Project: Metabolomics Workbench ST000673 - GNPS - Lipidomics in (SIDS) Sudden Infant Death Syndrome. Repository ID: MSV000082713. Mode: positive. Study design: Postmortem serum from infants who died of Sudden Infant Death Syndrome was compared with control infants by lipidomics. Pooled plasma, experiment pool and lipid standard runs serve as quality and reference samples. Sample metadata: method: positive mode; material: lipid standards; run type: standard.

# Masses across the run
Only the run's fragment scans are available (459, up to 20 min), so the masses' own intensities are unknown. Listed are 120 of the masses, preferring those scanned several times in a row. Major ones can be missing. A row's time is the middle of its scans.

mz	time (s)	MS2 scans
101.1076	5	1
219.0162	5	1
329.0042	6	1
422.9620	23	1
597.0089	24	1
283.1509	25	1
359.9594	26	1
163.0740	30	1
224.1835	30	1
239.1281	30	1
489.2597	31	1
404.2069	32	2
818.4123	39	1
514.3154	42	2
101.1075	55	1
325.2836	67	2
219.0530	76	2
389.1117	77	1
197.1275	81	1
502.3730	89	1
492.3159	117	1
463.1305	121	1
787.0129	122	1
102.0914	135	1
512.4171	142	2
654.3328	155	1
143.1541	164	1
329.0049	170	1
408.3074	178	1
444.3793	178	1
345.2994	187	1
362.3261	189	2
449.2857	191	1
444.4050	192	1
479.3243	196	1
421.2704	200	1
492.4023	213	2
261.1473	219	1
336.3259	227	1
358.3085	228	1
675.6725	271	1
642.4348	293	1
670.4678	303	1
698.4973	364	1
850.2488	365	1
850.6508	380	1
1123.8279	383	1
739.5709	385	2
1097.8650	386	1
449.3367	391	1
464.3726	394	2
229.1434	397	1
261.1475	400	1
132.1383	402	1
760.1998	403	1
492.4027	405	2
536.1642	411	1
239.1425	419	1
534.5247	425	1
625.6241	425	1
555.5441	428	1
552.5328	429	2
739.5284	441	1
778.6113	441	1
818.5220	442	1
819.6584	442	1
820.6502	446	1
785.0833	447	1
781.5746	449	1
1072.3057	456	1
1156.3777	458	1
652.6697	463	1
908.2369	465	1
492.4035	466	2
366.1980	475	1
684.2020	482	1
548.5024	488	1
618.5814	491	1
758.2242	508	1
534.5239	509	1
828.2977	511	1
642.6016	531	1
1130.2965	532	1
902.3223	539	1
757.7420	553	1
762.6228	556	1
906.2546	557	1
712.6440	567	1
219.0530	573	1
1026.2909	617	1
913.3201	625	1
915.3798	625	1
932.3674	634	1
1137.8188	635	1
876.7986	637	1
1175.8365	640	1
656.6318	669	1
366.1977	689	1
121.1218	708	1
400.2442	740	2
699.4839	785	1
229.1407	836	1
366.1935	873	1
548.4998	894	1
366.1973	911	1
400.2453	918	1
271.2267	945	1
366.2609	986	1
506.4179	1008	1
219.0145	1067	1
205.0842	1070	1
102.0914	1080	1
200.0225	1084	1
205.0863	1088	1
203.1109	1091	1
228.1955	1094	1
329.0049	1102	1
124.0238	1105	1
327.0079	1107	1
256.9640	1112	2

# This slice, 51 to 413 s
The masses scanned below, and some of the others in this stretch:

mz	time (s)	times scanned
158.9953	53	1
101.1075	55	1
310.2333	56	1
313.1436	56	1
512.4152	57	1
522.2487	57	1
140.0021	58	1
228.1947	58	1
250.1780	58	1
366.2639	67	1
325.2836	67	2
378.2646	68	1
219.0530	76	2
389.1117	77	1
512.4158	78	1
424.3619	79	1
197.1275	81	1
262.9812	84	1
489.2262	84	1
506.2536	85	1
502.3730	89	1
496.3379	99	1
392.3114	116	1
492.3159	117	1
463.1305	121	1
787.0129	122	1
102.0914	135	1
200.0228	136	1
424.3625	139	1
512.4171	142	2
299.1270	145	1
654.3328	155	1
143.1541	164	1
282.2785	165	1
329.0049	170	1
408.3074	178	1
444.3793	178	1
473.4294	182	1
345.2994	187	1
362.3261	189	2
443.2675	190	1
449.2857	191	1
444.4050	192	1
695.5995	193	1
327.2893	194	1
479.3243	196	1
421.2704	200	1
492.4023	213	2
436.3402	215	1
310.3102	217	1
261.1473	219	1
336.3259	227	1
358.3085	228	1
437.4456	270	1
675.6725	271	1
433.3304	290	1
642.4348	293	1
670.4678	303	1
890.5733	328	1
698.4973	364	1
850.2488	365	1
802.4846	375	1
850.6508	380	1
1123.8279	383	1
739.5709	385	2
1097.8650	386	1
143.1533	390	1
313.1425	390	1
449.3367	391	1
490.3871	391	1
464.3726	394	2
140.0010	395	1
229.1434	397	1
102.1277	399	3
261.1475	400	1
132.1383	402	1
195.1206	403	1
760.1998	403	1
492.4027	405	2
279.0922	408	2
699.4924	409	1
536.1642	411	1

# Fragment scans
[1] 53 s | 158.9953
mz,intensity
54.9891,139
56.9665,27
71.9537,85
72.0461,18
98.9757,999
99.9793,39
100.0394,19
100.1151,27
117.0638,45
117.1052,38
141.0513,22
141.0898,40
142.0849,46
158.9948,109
Likely inorganic or metal-containing ion.

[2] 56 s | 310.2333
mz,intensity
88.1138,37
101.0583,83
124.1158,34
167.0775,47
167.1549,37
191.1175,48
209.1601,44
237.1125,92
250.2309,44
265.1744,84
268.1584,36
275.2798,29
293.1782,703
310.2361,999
Ion formula probably C16H33NNaO3+. Another ion of the same compound would help confirm this.

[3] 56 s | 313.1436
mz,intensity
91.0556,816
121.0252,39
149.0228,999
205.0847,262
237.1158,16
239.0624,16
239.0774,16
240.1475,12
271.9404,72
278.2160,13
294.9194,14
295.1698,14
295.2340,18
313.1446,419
Ion formula probably C19H21O4+. The call may need more than this one scan.
Ranked candidates for C19H20O4 [M+H]+:
- Benzyl butyl phthalate, CCCCOC(=O)c1ccccc1C(=O)OCc1ccccc1, p=40%
- other, p=60%

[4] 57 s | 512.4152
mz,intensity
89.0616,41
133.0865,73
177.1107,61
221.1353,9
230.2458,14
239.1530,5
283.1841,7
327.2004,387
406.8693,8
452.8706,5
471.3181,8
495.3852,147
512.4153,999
Ion formula probably C26H58NO8+. The call may need more than this one scan.
Ranked candidates for C26H54O8 [M+NH4]+:
- Dodecylheptaglycol, CCCCCCCCCCCCOCCOCCOCCOCCOCCOCCOCCO, p=39%
- other, p=61%

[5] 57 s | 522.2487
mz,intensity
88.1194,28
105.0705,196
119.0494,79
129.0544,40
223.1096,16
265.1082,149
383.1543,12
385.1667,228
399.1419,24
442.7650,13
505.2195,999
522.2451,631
Small ions: 105.0705 C8H9+. Candidate ion formulas, none certain: C30H36NO7+, score 0.45; C25H41NNaO7S+, score 0.37. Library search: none.

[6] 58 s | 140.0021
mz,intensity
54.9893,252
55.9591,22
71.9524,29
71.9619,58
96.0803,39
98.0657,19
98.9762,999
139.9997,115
Likely inorganic or metal-containing ion.

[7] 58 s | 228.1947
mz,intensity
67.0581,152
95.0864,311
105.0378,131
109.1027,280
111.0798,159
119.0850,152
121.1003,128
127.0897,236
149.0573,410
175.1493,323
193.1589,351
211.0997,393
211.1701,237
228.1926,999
Precursor loses H2O + NH3 to 193.1589. Small ions: 95.0864 C7H11+. No confident formula. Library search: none.

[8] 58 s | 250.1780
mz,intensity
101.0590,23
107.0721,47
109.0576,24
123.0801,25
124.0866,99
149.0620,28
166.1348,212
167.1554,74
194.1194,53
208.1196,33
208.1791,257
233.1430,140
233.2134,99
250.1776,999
Tentatively 1-(heptan-2-ylamino)cyclopentane-1-carboxylic acid, CCCCCC(C)NC1(C(=O)O)CCCC1 or a related isomer (C13H25NO2, [M+Na]+). Another ion of the same compound would help confirm this.

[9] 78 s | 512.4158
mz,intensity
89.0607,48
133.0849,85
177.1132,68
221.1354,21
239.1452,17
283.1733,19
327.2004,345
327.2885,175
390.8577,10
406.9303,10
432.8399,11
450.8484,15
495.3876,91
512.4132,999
Assigned product ions: 495.3876 C26H55O8+, 327.2004 C14H31O8+, 283.1733 C12H27O7+, 177.1132 C8H17O4+, 133.0849 C6H13O3+, 89.0607 C4H9O2+. C26H58NO8+; most likely C26H54O8 as [M+NH4]+. No structure assigned. Class: Organooxygen compounds.
Ranked candidates for C26H54O8 [M+NH4]+:
- Dodecylheptaglycol, CCCCCCCCCCCCOCCOCCOCCOCCOCCOCCOCCO, p=13%
- CCCCCCCCCCC(C)OCCOCCOCCOCCOCCOCCOCCO (in silico), p=7%
- CCCCCCCC(CCCC)OCCOCCOCCOCCOCCOCCOCCO, p=6%
- other, p=74%

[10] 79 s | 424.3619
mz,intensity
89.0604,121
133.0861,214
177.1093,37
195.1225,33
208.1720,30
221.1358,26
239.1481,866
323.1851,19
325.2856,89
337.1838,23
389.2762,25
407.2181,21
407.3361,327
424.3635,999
Assigned ions: 407.3361 C22H47O6+, 239.1481 C10H23O6+. [M+NH4]+ of C22H46O6: Laureth-5, CCCCCCCCCCCCOCCOCCOCCOCCOCCO, or an isomer much like it. Class: Organooxygen compounds.
Ranked candidates for C22H46O6 [M+NH4]+:
- Laureth-5, CCCCCCCCCCCCOCCOCCOCCOCCOCCO, p=38%
- CCCCCCCCCCC(C)OCCOCCOCCOCCOCCO, p=4%
- other, p=58%

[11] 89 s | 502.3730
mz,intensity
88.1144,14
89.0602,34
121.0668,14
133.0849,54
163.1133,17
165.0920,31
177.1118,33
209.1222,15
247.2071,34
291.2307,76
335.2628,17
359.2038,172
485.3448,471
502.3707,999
Assigned product ions: 485.3448 C27H49O7+, 359.2038 C18H31O7+, 247.2071 C17H27O+. C27H52NO7+; most likely C27H48O7 as [M+NH4]+. No structure assigned.
Ranked candidates for C27H48O7 [M+NH4]+:
- CCCCCCC(C)(C)c1ccc(OCCOCCOCCOCCOCCOCCO)cc1, p=13%
- CCCCCCCCCc1ccc(OCCOCCOCCOCCOCCOCCO)cc1, p=12%
- other, p=75%

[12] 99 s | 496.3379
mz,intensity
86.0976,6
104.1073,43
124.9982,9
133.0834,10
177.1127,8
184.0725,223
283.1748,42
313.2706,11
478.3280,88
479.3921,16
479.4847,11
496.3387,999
Assigned ions: 478.3280 C24H49NO6P+, 184.0725 C5H15NO4P+. Level 3: LPC 16:0 | C24H50NO7P | [M+H]+.

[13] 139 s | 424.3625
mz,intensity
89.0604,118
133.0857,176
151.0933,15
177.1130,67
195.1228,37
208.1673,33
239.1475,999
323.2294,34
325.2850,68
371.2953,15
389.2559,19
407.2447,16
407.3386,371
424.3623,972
Assigned product ions: 407.3386 C22H47O6+, 239.1475 C10H23O6+. [M+NH4]+ of C22H46O6: Laureth-5, CCCCCCCCCCCCOCCOCCOCCOCCOCCO, or an isomer much like it. Class: Organooxygen compounds.
Ranked candidates for C22H46O6 [M+NH4]+:
- Laureth-5, CCCCCCCCCCCCOCCOCCOCCOCCOCCO, p=39%
- CCCCCCCCCCC(C)OCCOCCOCCOCCOCCO, p=4%
- other, p=57%

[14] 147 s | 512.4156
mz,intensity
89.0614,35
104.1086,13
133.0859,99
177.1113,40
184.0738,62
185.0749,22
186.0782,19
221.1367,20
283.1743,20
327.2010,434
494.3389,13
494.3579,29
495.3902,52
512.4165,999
C26H58NO8+; most likely C26H54O8 as [M+NH4]+. No structure assigned. Class: Organooxygen compounds.
Ranked candidates for C26H54O8 [M+NH4]+:
- Dodecylheptaglycol, CCCCCCCCCCCCOCCOCCOCCOCCOCCOCCOCCO, p=14%
- CCCCCCCCCCC(C)OCCOCCOCCOCCOCCOCCOCCO (in silico), p=7%
- CCCCCCCC(CCCC)OCCOCCOCCOCCOCCOCCOCCO, p=6%
- other, p=73%

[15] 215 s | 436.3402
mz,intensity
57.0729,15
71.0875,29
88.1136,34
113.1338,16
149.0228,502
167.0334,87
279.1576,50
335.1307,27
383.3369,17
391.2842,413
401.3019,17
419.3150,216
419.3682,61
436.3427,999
C26H46NO4+; most likely C26H42O4 as [M+NH4]+. No structure assigned. Class: Benzene and substituted derivatives.

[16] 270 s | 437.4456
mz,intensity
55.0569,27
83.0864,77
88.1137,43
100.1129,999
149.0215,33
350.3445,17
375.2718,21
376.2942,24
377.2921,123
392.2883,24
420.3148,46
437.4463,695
Assigned product ions: 100.1129 C6H14N+, 83.0864 C6H11+. C28H57N2O+; most likely C28H56N2O as [M+H]+. No structure assigned.

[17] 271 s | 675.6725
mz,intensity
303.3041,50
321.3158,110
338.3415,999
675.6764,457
Assigned ions: 338.3415 C22H44NO+, 321.3158 C22H41O+, 303.3041 C22H39+. Composition C44H87N2O2+; not identified further. Class: Fatty Acyls.

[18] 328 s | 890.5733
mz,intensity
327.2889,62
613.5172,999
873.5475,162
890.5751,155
Fragment formulas: 873.5475 C46H82O13P+, 613.5172 C40H69O4+, 327.2889 C20H39O3+. C46H85NO13P+; most likely C46H81O13P as [M+NH4]+. No structure assigned. Class: Glycerophospholipids.

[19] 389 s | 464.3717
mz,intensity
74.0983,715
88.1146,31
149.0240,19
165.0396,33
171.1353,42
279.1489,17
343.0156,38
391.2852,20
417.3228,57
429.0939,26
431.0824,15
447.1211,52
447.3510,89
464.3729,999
Ion formula probably C28H50NO4+. This scan alone may not settle the call.

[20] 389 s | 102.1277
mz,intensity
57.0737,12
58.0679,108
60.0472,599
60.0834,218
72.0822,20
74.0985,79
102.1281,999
Ion formula probably C6H16N+.

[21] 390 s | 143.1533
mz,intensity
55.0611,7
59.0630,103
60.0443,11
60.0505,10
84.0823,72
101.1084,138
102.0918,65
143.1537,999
Ion formula probably C8H19N2+. The call may need more than this one scan.

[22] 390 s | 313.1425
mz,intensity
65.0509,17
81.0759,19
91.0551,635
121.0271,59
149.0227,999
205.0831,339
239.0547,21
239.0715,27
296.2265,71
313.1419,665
Fragments: 149.0227 C8H5O3+, 91.0551 C7H7+. [M+H]+ of C19H20O4; probably Benzyl butyl phthalate, CCCCOC(=O)c1ccccc1C(=O)OCc1ccccc1 or a near isomer. Class: Benzene and substituted derivatives.
Ranked candidates for C19H20O4 [M+H]+:
- Benzyl butyl phthalate, CCCCOC(=O)c1ccccc1C(=O)OCc1ccccc1, p=45%
- other, p=55%

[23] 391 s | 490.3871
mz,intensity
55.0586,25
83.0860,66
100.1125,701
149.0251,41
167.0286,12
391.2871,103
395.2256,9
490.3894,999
Assigned product ions: 100.1125 C6H14N+, 83.0860 C6H11+. C30H52NO4+; most likely C30H51NO4 as [M+H]+. No structure assigned.

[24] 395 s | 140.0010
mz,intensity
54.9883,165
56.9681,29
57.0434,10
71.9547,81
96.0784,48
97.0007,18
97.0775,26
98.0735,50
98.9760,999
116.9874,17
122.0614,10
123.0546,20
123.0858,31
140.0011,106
Likely inorganic or metal-containing ion.

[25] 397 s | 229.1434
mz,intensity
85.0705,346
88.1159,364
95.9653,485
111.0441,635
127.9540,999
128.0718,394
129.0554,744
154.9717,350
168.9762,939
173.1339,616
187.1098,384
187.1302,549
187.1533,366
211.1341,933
Precursor loses H2O to 211.1341. Small ions: 129.0554 C6H9O3+. No confident formula. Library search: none.

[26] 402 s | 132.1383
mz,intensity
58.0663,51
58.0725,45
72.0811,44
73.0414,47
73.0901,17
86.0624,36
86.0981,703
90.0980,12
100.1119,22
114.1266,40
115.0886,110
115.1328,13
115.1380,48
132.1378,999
Small ions: 114.1266 C7H16N+, 72.0811 C4H10N+. No confident formula. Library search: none.

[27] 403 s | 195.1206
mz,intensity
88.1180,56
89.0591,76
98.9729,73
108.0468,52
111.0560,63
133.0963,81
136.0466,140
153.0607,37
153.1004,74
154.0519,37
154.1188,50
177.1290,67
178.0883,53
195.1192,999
Precursor loses C3H9N to 136.0466. Small ions: 133.0963 C5H13N2O2+, 89.0591 C4H9O2+. Commonly read as 89.0591 (polyethylene glycol unit), though other structures fit. No confident formula. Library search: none.

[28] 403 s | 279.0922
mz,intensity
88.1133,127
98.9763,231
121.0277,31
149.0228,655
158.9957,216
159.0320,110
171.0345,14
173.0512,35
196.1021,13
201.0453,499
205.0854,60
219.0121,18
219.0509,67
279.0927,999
Precursor loses C6H6 to 201.0453. Composition C18H16OP+; not identified further.

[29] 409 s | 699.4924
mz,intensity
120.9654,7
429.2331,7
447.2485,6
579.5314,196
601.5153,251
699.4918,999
Assigned product ions: 601.5153 C37H70NaO4+, 579.5314 C35H72NaO4+. C37H73NaO8P+; most likely C37H73O8P as [M+Na]+. No structure assigned. Class: Glycerophospholipids.

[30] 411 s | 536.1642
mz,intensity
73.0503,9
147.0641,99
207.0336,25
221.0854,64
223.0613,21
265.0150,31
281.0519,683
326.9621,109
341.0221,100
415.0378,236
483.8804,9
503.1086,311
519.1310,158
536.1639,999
Likely siloxane background ion.

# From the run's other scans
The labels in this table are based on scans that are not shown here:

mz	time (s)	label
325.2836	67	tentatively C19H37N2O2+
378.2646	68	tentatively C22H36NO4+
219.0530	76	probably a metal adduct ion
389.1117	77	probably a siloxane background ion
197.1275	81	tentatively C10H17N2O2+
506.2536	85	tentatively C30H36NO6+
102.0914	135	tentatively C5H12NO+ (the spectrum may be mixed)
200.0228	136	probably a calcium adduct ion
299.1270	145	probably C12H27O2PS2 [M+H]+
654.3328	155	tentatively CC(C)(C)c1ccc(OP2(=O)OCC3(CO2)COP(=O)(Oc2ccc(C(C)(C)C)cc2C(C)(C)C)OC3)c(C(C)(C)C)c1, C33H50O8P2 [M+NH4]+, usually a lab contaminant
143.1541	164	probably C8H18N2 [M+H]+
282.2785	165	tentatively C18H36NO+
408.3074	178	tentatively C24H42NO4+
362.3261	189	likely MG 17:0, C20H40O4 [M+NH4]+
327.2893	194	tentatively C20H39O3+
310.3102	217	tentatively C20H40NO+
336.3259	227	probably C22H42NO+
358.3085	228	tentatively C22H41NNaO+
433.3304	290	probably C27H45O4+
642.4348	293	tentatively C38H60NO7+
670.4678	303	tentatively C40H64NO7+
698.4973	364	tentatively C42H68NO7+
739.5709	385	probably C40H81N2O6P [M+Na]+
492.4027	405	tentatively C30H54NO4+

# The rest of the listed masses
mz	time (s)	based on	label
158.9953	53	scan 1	probably an inorganic or metal-containing ion
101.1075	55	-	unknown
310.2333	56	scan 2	tentatively C16H33NNaO3+
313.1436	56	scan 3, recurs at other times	tentatively C19H21O4+ (perhaps background, or a peak's tail)
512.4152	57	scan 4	tentatively C26H58NO8+
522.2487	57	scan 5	unknown
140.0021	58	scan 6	probably an inorganic or metal-containing ion
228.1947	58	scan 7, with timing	probably [M+H]+ of the molecule that gives 250.1780 (C13H25NO2)
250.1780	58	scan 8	tentatively 1-(heptan-2-ylamino)cyclopentane-1-carboxylic acid or an isomer, C13H25NO2 [M+Na]+
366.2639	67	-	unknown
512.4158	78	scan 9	probably C26H54O8 [M+NH4]+
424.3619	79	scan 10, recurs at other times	Laureth-5 or an isomer, C22H46O6 [M+NH4]+, usually a lab contaminant (perhaps background, or a peak's tail)
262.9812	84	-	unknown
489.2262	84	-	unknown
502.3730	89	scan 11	probably C27H48O7 [M+NH4]+
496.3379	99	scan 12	LPC 16:0, C24H50NO7P [M+H]+
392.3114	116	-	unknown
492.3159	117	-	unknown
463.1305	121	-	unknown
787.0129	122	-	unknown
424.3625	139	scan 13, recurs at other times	Laureth-5 or an isomer, C22H46O6 [M+NH4]+, usually a lab contaminant (perhaps background, or a peak's tail)
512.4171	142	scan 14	probably C26H54O8 [M+NH4]+
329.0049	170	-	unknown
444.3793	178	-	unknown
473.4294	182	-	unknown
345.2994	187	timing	probably [M+H]+ of the molecule that gives 362.3261 (likely MG 17:0)
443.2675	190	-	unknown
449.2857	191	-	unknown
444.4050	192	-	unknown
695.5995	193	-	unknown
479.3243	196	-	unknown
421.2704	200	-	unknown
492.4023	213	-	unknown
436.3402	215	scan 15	probably C26H42O4 [M+NH4]+
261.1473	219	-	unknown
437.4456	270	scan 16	probably C28H56N2O [M+H]+
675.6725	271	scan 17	C44H87N2O2+
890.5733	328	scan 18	probably C46H81O13P [M+NH4]+
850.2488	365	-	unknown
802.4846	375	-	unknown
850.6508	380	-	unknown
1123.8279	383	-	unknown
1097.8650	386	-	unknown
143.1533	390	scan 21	tentatively C8H19N2+
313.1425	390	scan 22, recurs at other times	likely Benzyl butyl phthalate or an isomer, C19H20O4 [M+H]+, usually a lab contaminant (perhaps background, or a peak's tail)
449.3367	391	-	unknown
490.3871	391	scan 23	probably C30H51NO4 [M+H]+
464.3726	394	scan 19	tentatively C28H50NO4+
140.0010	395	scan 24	probably an inorganic or metal-containing ion
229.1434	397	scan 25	unknown
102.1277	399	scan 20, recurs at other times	tentatively C6H16N+ (perhaps background, or a peak's tail)
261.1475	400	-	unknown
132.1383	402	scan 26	unknown
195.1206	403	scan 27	unknown
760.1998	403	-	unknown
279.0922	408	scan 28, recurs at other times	probably C18H16OP+ (perhaps background, or a peak's tail)
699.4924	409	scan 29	probably C37H73O8P [M+Na]+
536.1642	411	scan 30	probably a siloxane background ion

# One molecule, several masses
- At 58 s, 2 masses probably come from one molecule, tentatively 1-(heptan-2-ylamino)cyclopentane-1-carboxylic acid or an isomer (C13H25NO2): 250.1780 [M+Na]+ and 228.1947 [M+H]+.
- At 189 s, 2 masses probably come from one molecule, likely MG 17:0 (C20H40O4): 362.3261 [M+NH4]+ and 345.2994 [M+H]+.